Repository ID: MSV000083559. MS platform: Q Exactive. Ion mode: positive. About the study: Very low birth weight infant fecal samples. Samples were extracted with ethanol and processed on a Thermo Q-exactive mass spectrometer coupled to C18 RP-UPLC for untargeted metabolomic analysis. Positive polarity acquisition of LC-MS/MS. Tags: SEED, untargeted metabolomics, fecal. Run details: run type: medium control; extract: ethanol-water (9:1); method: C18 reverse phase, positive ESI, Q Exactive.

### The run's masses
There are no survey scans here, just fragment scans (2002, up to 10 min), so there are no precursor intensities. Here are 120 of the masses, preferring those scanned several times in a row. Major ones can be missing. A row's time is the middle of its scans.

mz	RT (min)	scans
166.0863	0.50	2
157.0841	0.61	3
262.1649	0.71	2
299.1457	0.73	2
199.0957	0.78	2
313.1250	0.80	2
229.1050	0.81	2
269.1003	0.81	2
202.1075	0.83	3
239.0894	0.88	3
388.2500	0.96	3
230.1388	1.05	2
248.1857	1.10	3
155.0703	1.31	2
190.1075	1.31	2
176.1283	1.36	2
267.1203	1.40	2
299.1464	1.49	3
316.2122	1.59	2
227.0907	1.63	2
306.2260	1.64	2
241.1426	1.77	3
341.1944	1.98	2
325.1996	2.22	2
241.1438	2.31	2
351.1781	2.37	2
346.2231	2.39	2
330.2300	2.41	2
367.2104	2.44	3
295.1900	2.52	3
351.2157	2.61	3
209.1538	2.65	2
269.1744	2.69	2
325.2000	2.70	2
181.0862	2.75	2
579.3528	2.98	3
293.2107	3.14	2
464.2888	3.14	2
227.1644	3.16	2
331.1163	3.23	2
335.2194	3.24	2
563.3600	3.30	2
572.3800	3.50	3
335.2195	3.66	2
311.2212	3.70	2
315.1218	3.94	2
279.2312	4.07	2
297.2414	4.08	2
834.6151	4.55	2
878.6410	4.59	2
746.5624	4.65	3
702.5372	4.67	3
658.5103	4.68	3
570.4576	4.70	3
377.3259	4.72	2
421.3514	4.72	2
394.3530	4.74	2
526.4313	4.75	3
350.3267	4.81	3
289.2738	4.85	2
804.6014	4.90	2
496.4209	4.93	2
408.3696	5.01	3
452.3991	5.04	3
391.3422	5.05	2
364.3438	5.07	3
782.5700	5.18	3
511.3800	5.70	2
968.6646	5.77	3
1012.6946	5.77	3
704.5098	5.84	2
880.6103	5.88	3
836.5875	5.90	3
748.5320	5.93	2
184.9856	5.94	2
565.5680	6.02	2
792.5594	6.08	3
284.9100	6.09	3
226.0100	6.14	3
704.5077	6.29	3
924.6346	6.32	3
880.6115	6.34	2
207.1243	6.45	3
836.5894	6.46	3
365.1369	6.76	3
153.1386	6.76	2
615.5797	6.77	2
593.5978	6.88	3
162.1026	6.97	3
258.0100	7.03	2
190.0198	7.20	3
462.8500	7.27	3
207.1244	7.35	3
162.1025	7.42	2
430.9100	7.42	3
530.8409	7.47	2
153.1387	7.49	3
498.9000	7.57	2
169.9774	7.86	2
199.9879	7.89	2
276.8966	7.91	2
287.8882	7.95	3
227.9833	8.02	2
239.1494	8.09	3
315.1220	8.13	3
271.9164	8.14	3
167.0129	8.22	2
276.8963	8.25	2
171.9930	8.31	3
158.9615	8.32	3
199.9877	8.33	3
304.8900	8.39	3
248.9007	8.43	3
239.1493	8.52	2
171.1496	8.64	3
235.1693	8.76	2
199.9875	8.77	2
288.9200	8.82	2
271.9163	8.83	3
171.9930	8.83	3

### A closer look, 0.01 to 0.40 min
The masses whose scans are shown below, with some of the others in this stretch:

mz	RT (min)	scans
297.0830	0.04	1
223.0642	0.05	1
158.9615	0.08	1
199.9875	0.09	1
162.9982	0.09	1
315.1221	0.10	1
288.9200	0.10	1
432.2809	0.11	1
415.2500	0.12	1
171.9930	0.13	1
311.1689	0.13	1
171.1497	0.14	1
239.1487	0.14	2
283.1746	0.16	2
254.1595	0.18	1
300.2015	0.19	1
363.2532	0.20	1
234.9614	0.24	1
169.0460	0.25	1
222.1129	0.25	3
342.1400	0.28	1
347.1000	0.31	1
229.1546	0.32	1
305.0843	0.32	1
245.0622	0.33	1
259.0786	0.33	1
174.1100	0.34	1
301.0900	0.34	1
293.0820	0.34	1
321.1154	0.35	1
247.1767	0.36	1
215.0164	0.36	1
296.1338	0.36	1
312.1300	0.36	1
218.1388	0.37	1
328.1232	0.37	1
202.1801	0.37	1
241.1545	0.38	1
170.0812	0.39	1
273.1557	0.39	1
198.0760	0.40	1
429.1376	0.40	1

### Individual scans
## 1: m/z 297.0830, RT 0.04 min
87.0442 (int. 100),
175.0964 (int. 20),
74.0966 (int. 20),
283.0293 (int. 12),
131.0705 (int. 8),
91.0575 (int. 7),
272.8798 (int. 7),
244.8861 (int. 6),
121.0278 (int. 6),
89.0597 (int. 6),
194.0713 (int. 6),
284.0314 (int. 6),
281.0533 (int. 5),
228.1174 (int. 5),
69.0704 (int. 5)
By mass alone: 89.0597 C4H9O2+, 87.0442 C4H7O2+, 74.0966 C4H12N+.

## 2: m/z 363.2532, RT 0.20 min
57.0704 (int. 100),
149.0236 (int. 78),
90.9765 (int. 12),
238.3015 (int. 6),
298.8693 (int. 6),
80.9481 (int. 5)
Ion C22H35O4+, likely [M+H]+ of C22H34O4; structure open. (p = 0.72). Class: Benzene and substituted derivatives.
Peak assignments: 149.0236 C8H5O3+; 57.0704 C4H9+
Ranked candidates for C22H34O4 [M+H]+: 0.23 Diisoheptyl phthalate, CC(C)CCCCOC(=O)c1ccccc1C(=O)OCCCCC(C)C; 0.18 Diheptyl phthalate, CCCCCCCOC(=O)c1ccccc1C(=O)OCCCCCCC; 0.59 other

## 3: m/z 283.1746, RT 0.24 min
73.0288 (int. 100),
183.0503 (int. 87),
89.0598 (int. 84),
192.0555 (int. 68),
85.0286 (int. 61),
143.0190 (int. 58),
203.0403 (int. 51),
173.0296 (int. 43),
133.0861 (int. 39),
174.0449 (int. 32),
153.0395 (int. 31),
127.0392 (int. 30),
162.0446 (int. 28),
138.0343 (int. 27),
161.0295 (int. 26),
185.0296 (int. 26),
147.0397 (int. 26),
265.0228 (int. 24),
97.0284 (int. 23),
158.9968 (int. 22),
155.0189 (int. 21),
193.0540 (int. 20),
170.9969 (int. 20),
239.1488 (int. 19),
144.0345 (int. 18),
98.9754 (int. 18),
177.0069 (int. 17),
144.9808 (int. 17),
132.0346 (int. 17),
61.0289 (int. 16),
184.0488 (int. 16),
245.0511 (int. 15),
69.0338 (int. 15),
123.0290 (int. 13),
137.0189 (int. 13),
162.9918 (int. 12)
Tentative composition C12H27O7+. May be an in-source fragment. Much of the strong signal is not assigned to this ion.

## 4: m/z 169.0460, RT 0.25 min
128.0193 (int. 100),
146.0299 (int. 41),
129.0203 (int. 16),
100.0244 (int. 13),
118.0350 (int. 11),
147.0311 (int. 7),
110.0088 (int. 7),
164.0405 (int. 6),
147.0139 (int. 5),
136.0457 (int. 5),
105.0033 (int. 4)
Probably not a sample metabolite as such: magnesium adduct ion, MgC5H9N2O3+. This scan alone may not settle the call. (p = 0.91)

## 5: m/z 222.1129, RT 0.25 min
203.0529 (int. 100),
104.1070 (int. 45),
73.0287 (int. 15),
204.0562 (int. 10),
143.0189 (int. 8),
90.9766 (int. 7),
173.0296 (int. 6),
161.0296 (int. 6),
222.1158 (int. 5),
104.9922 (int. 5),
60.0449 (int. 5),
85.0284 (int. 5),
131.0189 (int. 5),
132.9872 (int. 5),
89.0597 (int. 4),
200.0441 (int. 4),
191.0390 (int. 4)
Tentative composition C12H16NO3+. This scan alone may not settle the call. Much of the strong signal is not assigned to this ion.

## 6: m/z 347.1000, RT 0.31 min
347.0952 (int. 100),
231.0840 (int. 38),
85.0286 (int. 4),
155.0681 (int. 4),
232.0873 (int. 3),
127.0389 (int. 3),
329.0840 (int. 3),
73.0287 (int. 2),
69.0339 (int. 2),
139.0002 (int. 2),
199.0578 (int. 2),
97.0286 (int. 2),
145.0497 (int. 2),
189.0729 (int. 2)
By mass alone: 85.0286 C4H5O2+, 73.0287 C3H5O2+, 69.0339 C4H5O+.

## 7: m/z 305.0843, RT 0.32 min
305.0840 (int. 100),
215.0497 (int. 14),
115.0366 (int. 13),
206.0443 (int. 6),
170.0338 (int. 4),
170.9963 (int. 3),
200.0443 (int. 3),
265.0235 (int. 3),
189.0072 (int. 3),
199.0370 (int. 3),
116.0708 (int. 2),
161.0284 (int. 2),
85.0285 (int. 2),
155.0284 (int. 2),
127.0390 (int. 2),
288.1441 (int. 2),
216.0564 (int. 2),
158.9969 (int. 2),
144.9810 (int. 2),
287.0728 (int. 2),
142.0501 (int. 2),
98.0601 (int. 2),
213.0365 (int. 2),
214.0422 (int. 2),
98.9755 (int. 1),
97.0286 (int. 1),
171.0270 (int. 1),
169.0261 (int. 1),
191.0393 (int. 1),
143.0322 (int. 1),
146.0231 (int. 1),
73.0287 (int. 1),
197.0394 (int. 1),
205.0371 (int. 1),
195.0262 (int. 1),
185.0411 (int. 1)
Tentative composition C10H18NaO9+. This scan alone may not settle the call.

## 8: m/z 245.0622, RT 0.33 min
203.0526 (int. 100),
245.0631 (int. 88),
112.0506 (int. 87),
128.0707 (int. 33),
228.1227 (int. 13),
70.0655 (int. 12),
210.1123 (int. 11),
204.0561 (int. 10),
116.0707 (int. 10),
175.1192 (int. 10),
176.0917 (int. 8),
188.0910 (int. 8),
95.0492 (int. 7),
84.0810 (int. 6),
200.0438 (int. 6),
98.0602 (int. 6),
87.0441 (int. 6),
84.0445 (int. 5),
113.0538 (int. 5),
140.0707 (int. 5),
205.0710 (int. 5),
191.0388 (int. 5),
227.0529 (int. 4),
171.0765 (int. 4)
Losses from the precursor: C2H2O to 203.0526. By mass alone: 87.0441 C4H7O2+.

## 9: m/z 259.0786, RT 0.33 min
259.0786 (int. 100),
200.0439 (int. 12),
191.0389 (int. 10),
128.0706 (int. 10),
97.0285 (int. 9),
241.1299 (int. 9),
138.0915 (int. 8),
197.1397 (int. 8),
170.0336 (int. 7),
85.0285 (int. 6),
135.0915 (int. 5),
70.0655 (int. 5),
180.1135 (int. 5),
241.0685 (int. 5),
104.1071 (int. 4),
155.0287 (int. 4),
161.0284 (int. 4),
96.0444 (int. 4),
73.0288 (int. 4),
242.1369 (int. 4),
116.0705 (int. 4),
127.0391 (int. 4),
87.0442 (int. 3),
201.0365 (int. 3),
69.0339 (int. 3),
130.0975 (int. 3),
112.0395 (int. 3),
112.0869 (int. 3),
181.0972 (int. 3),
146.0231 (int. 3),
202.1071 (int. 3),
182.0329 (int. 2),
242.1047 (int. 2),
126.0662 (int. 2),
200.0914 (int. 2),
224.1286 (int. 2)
Losses from the precursor: H2O to 241.0685. By mass alone: 135.0915 C8H11N2+, 116.0705 C5H10NO2+, 112.0395 C5H6NO2+, 87.0442 C4H7O2+, 85.0285 C4H5O2+, 73.0288 C3H5O2+, 70.0655 C4H8N+, 69.0339 C4H5O+.

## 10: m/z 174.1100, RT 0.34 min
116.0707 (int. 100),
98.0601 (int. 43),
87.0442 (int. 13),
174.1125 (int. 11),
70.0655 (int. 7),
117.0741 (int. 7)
By mass alone: 116.0707 C5H10NO2+.

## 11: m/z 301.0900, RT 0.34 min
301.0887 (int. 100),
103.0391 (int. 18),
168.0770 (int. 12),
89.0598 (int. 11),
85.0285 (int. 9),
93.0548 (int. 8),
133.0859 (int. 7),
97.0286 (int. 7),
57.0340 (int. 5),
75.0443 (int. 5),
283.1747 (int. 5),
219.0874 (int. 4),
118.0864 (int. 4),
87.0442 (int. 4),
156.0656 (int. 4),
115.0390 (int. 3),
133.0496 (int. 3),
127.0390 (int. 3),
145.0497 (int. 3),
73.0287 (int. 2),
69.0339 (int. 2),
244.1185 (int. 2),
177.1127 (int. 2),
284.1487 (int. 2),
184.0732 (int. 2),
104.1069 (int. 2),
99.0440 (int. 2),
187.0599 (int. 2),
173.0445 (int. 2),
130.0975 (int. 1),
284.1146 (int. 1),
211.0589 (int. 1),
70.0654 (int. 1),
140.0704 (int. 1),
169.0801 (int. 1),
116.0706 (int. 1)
The ion is C11H18NaO8+. This scan alone may not settle the call. (p = 0.91).
Peak assignments: 301.0887 precursor; 219.0874 C9H15O6+; 187.0599 C8H11O5+; 177.1127 C8H17O4+; 173.0445 C7H9O5+; 145.0497 C6H9O4+; 133.0859 C6H13O3+; 133.0496 C5H9O4+; 127.0390 C6H7O3+; 115.0390 C5H7O3+; 103.0391 C4H7O3+; 99.0440 C5H7O2+; 97.0286 C5H5O2+; 93.0548 C3H9O3+; 89.0598 C4H9O2+; 87.0442 C4H7O2+; 85.0285 C4H5O2+; 75.0443 C3H7O2+; 73.0287 C3H5O2+; 69.0339 C4H5O+; 57.0340 C3H5O+

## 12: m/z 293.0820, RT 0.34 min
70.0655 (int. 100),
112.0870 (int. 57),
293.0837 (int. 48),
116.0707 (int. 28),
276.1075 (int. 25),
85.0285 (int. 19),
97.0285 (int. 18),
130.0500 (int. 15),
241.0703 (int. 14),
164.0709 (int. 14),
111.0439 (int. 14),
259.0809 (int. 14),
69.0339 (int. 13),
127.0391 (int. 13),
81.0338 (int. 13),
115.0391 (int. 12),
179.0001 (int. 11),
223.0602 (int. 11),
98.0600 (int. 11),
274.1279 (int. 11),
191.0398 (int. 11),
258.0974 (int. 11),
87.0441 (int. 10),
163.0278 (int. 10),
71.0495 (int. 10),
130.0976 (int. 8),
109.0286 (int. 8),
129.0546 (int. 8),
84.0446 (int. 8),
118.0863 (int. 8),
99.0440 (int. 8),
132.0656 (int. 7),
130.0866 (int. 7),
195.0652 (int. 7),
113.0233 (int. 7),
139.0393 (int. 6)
By mass alone: 132.0656 C5H10NO3+, 130.0500 C5H8NO3+, 118.0863 C5H12NO2+, 116.0707 C5H10NO2+, 115.0391 C5H7O3+, 113.0233 C5H5O3+, 87.0441 C4H7O2+, 85.0285 C4H5O2+, 84.0446 C4H6NO+, 70.0655 C4H8N+, 69.0339 C4H5O+.

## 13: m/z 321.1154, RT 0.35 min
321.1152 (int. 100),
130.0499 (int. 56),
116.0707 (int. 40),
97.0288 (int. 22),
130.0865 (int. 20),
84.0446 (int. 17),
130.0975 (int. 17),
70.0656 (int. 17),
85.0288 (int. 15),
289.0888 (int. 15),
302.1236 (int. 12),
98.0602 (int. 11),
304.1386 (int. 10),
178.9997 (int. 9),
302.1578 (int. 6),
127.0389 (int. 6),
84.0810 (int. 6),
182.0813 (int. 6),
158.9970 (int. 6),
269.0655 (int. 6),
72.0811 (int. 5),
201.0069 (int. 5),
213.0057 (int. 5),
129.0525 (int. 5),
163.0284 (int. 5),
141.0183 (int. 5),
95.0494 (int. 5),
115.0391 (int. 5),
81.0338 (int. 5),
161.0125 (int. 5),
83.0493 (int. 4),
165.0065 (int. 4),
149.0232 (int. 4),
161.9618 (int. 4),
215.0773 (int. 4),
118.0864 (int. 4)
Losses from the precursor: CH4O to 289.0888. By mass alone: 130.0499 C5H8NO3+, 118.0864 C5H12NO2+, 116.0707 C5H10NO2+, 115.0391 C5H7O3+, 97.0288 C5H5O2+, 85.0288 C4H5O2+, 84.0810 C5H10N+, 84.0446 C4H6NO+, 72.0811 C4H10N+, 70.0656 C4H8N+.

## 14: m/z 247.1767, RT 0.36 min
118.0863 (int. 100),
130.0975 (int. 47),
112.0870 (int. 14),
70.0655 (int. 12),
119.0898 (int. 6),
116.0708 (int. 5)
By mass alone: 118.0863 C5H12NO2+, 70.0655 C4H8N+. Candidate ion formulas, none certain: C10H23N4O3+ 0.16.

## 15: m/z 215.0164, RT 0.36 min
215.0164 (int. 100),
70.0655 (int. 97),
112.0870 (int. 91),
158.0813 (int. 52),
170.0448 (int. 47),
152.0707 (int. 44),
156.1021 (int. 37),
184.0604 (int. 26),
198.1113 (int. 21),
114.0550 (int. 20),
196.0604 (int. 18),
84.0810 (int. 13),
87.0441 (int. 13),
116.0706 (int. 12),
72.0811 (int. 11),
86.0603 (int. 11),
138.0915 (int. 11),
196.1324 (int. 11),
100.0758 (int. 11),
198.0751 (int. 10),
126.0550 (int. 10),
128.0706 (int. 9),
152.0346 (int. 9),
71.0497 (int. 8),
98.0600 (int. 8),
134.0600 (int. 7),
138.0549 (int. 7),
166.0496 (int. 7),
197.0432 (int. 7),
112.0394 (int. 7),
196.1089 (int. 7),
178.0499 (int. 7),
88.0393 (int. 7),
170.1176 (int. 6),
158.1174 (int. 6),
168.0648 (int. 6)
By mass alone: 87.0441 C4H7O2+.

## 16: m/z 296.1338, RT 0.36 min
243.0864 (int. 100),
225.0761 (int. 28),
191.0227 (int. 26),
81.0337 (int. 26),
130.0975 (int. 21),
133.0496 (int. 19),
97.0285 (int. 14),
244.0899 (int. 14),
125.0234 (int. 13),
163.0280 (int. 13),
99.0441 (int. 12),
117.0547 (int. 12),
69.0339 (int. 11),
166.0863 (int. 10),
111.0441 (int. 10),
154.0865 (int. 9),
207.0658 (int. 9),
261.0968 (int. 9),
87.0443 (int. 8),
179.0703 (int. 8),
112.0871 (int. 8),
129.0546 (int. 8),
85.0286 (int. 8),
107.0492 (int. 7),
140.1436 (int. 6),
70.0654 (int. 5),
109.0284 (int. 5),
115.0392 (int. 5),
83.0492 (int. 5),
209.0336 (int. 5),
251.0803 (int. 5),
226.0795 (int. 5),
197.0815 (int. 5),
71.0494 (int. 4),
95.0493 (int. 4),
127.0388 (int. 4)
Ion C11H22NO8+, likely [M+NH4]+ of C11H18O8; structure open. (p = 0.96).
Peak assignments: 261.0968 C11H17O7+; 243.0864 C11H15O6+; 225.0761 C11H13O5+; 207.0658 C11H11O4+; 197.0815 C10H13O4+; 179.0703 C10H11O3+; 166.0863 C9H12NO2+; 154.0865 C8H12NO2+; 133.0496 C5H9O4+; 129.0546 C6H9O3+; 127.0388 C6H7O3+; 125.0234 C6H5O3+; 117.0547 C5H9O3+; 115.0392 C5H7O3+; 111.0441 C6H7O2+; 109.0284 C6H5O2+; 107.0492 C7H7O+; 99.0441 C5H7O2+; 97.0285 C5H5O2+; 95.0493 C6H7O+; 87.0443 C4H7O2+; 85.0286 C4H5O2+; 83.0492 C5H7O+; 81.0337 C5H5O+; 71.0494 C4H7O+; 69.0339 C4H5O+

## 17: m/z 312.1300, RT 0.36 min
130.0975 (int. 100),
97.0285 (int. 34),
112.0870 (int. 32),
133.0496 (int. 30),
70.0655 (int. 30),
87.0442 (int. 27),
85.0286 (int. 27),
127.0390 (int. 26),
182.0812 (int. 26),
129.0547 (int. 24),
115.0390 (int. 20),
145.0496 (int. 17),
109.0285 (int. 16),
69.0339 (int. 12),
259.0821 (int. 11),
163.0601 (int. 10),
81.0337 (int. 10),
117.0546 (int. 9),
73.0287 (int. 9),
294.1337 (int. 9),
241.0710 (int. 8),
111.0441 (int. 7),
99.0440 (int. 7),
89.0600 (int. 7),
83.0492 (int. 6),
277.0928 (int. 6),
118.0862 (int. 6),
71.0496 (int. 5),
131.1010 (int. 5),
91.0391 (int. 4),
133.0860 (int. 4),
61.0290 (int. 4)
Tentative composition C11H22NO9+. This scan alone may not settle the call. (p = 0.60).
Peak assignments: 277.0928 C11H17O8+; 259.0821 C11H15O7+; 241.0710 C11H13O6+; 182.0812 C9H12NO3+; 163.0601 C6H11O5+; 145.0496 C6H9O4+; 133.0860 C6H13O3+; 133.0496 C5H9O4+; 129.0547 C6H9O3+; 127.0390 C6H7O3+; 118.0862 C5H12NO2+; 117.0546 C5H9O3+; 115.0390 C5H7O3+; 111.0441 C6H7O2+; 109.0285 C6H5O2+; 99.0440 C5H7O2+; 97.0285 C5H5O2+; 91.0391 C3H7O3+; 89.0600 C4H9O2+; 87.0442 C4H7O2+; 85.0286 C4H5O2+; 83.0492 C5H7O+; 81.0337 C5H5O+; 73.0287 C3H5O2+; 71.0496 C4H7O+; 70.0655 C4H8N+; 69.0339 C4H5O+; 61.0290 C2H5O2+

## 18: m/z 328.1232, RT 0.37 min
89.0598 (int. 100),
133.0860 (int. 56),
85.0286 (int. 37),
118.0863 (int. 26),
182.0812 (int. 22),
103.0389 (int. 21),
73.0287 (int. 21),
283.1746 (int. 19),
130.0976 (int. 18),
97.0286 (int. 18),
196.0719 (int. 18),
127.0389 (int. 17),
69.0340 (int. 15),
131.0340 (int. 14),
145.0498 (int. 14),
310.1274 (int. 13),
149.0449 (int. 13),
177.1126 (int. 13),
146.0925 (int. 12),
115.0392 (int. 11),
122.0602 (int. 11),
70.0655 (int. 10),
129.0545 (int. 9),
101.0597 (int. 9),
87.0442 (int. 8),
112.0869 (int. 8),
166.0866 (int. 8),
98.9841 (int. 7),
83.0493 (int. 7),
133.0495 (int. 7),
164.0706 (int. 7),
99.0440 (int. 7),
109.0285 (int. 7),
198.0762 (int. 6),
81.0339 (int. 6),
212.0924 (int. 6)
Candidate ion formulas, none certain: C11H22NO10+ 0.62. If C11H22NO10+: assigned product ions: 212.0924 C10H14NO4+, 182.0812 C9H12NO3+, 177.1126 C8H17O4+, 166.0866 C9H12NO2+, 164.0706 C9H10NO2+, 149.0449 C5H9O5+, 145.0498 C6H9O4+, 133.0860 C6H13O3+, 133.0495 C5H9O4+, 131.0340 C5H7O4+, 129.0545 C6H9O3+, 127.0389 C6H7O3+, 115.0392 C5H7O3+, 109.0285 C6H5O2+, 103.0389 C4H7O3+, 101.0597 C5H9O2+, 99.0440 C5H7O2+, 97.0286 C5H5O2+, 89.0598 C4H9O2+, 87.0442 C4H7O2+, 85.0286 C4H5O2+, 83.0493 C5H7O+, 81.0339 C5H5O+, 73.0287 C3H5O2+, 69.0340 C4H5O+.

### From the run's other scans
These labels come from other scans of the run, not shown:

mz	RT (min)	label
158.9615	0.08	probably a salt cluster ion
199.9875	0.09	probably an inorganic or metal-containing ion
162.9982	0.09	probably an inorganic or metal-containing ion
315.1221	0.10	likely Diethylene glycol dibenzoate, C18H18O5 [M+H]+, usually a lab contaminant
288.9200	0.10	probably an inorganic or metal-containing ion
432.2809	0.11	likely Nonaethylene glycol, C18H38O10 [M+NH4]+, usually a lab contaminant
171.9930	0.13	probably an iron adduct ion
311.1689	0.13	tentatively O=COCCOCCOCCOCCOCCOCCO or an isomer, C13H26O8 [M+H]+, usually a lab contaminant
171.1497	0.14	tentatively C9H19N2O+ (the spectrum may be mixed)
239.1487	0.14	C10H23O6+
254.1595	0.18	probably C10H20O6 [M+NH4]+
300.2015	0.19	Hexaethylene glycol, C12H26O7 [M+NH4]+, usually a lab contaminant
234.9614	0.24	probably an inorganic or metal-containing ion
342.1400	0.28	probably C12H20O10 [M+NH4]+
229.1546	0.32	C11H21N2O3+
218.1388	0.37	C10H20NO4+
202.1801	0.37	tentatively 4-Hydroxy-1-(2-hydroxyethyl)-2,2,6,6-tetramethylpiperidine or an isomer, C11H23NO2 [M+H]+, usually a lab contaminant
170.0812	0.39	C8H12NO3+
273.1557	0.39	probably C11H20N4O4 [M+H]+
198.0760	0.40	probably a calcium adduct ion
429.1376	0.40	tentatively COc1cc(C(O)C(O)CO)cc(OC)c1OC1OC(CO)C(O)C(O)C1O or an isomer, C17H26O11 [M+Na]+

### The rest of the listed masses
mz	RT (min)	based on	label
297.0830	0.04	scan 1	no label
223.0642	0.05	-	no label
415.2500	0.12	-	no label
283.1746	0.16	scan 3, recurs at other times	tentatively C12H27O7+ (the spectrum may be mixed) (perhaps background, or a peak's tail)
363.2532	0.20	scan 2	probably C22H34O4 [M+H]+
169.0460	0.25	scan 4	probably a magnesium adduct ion
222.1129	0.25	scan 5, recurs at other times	tentatively C12H16NO3+ (the spectrum may be mixed) (perhaps background, or a peak's tail)
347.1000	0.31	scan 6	no label
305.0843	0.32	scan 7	tentatively C10H18NaO9+
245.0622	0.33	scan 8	no label
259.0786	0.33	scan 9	no label
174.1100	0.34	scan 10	no label
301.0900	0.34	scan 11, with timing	probably [M+Na]+ of the molecule that gives 296.1338 (C11H18O8)
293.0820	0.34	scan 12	no label
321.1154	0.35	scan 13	no label
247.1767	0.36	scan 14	no label
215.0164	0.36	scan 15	no label
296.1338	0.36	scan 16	probably C11H18O8 [M+NH4]+
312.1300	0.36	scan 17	tentatively C11H22NO9+
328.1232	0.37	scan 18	no label
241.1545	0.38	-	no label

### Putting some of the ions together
- At 0.36 min, 2 masses probably come from one molecule, C11H18O8: 296.1338 [M+NH4]+ and 301.0900 [M+Na]+.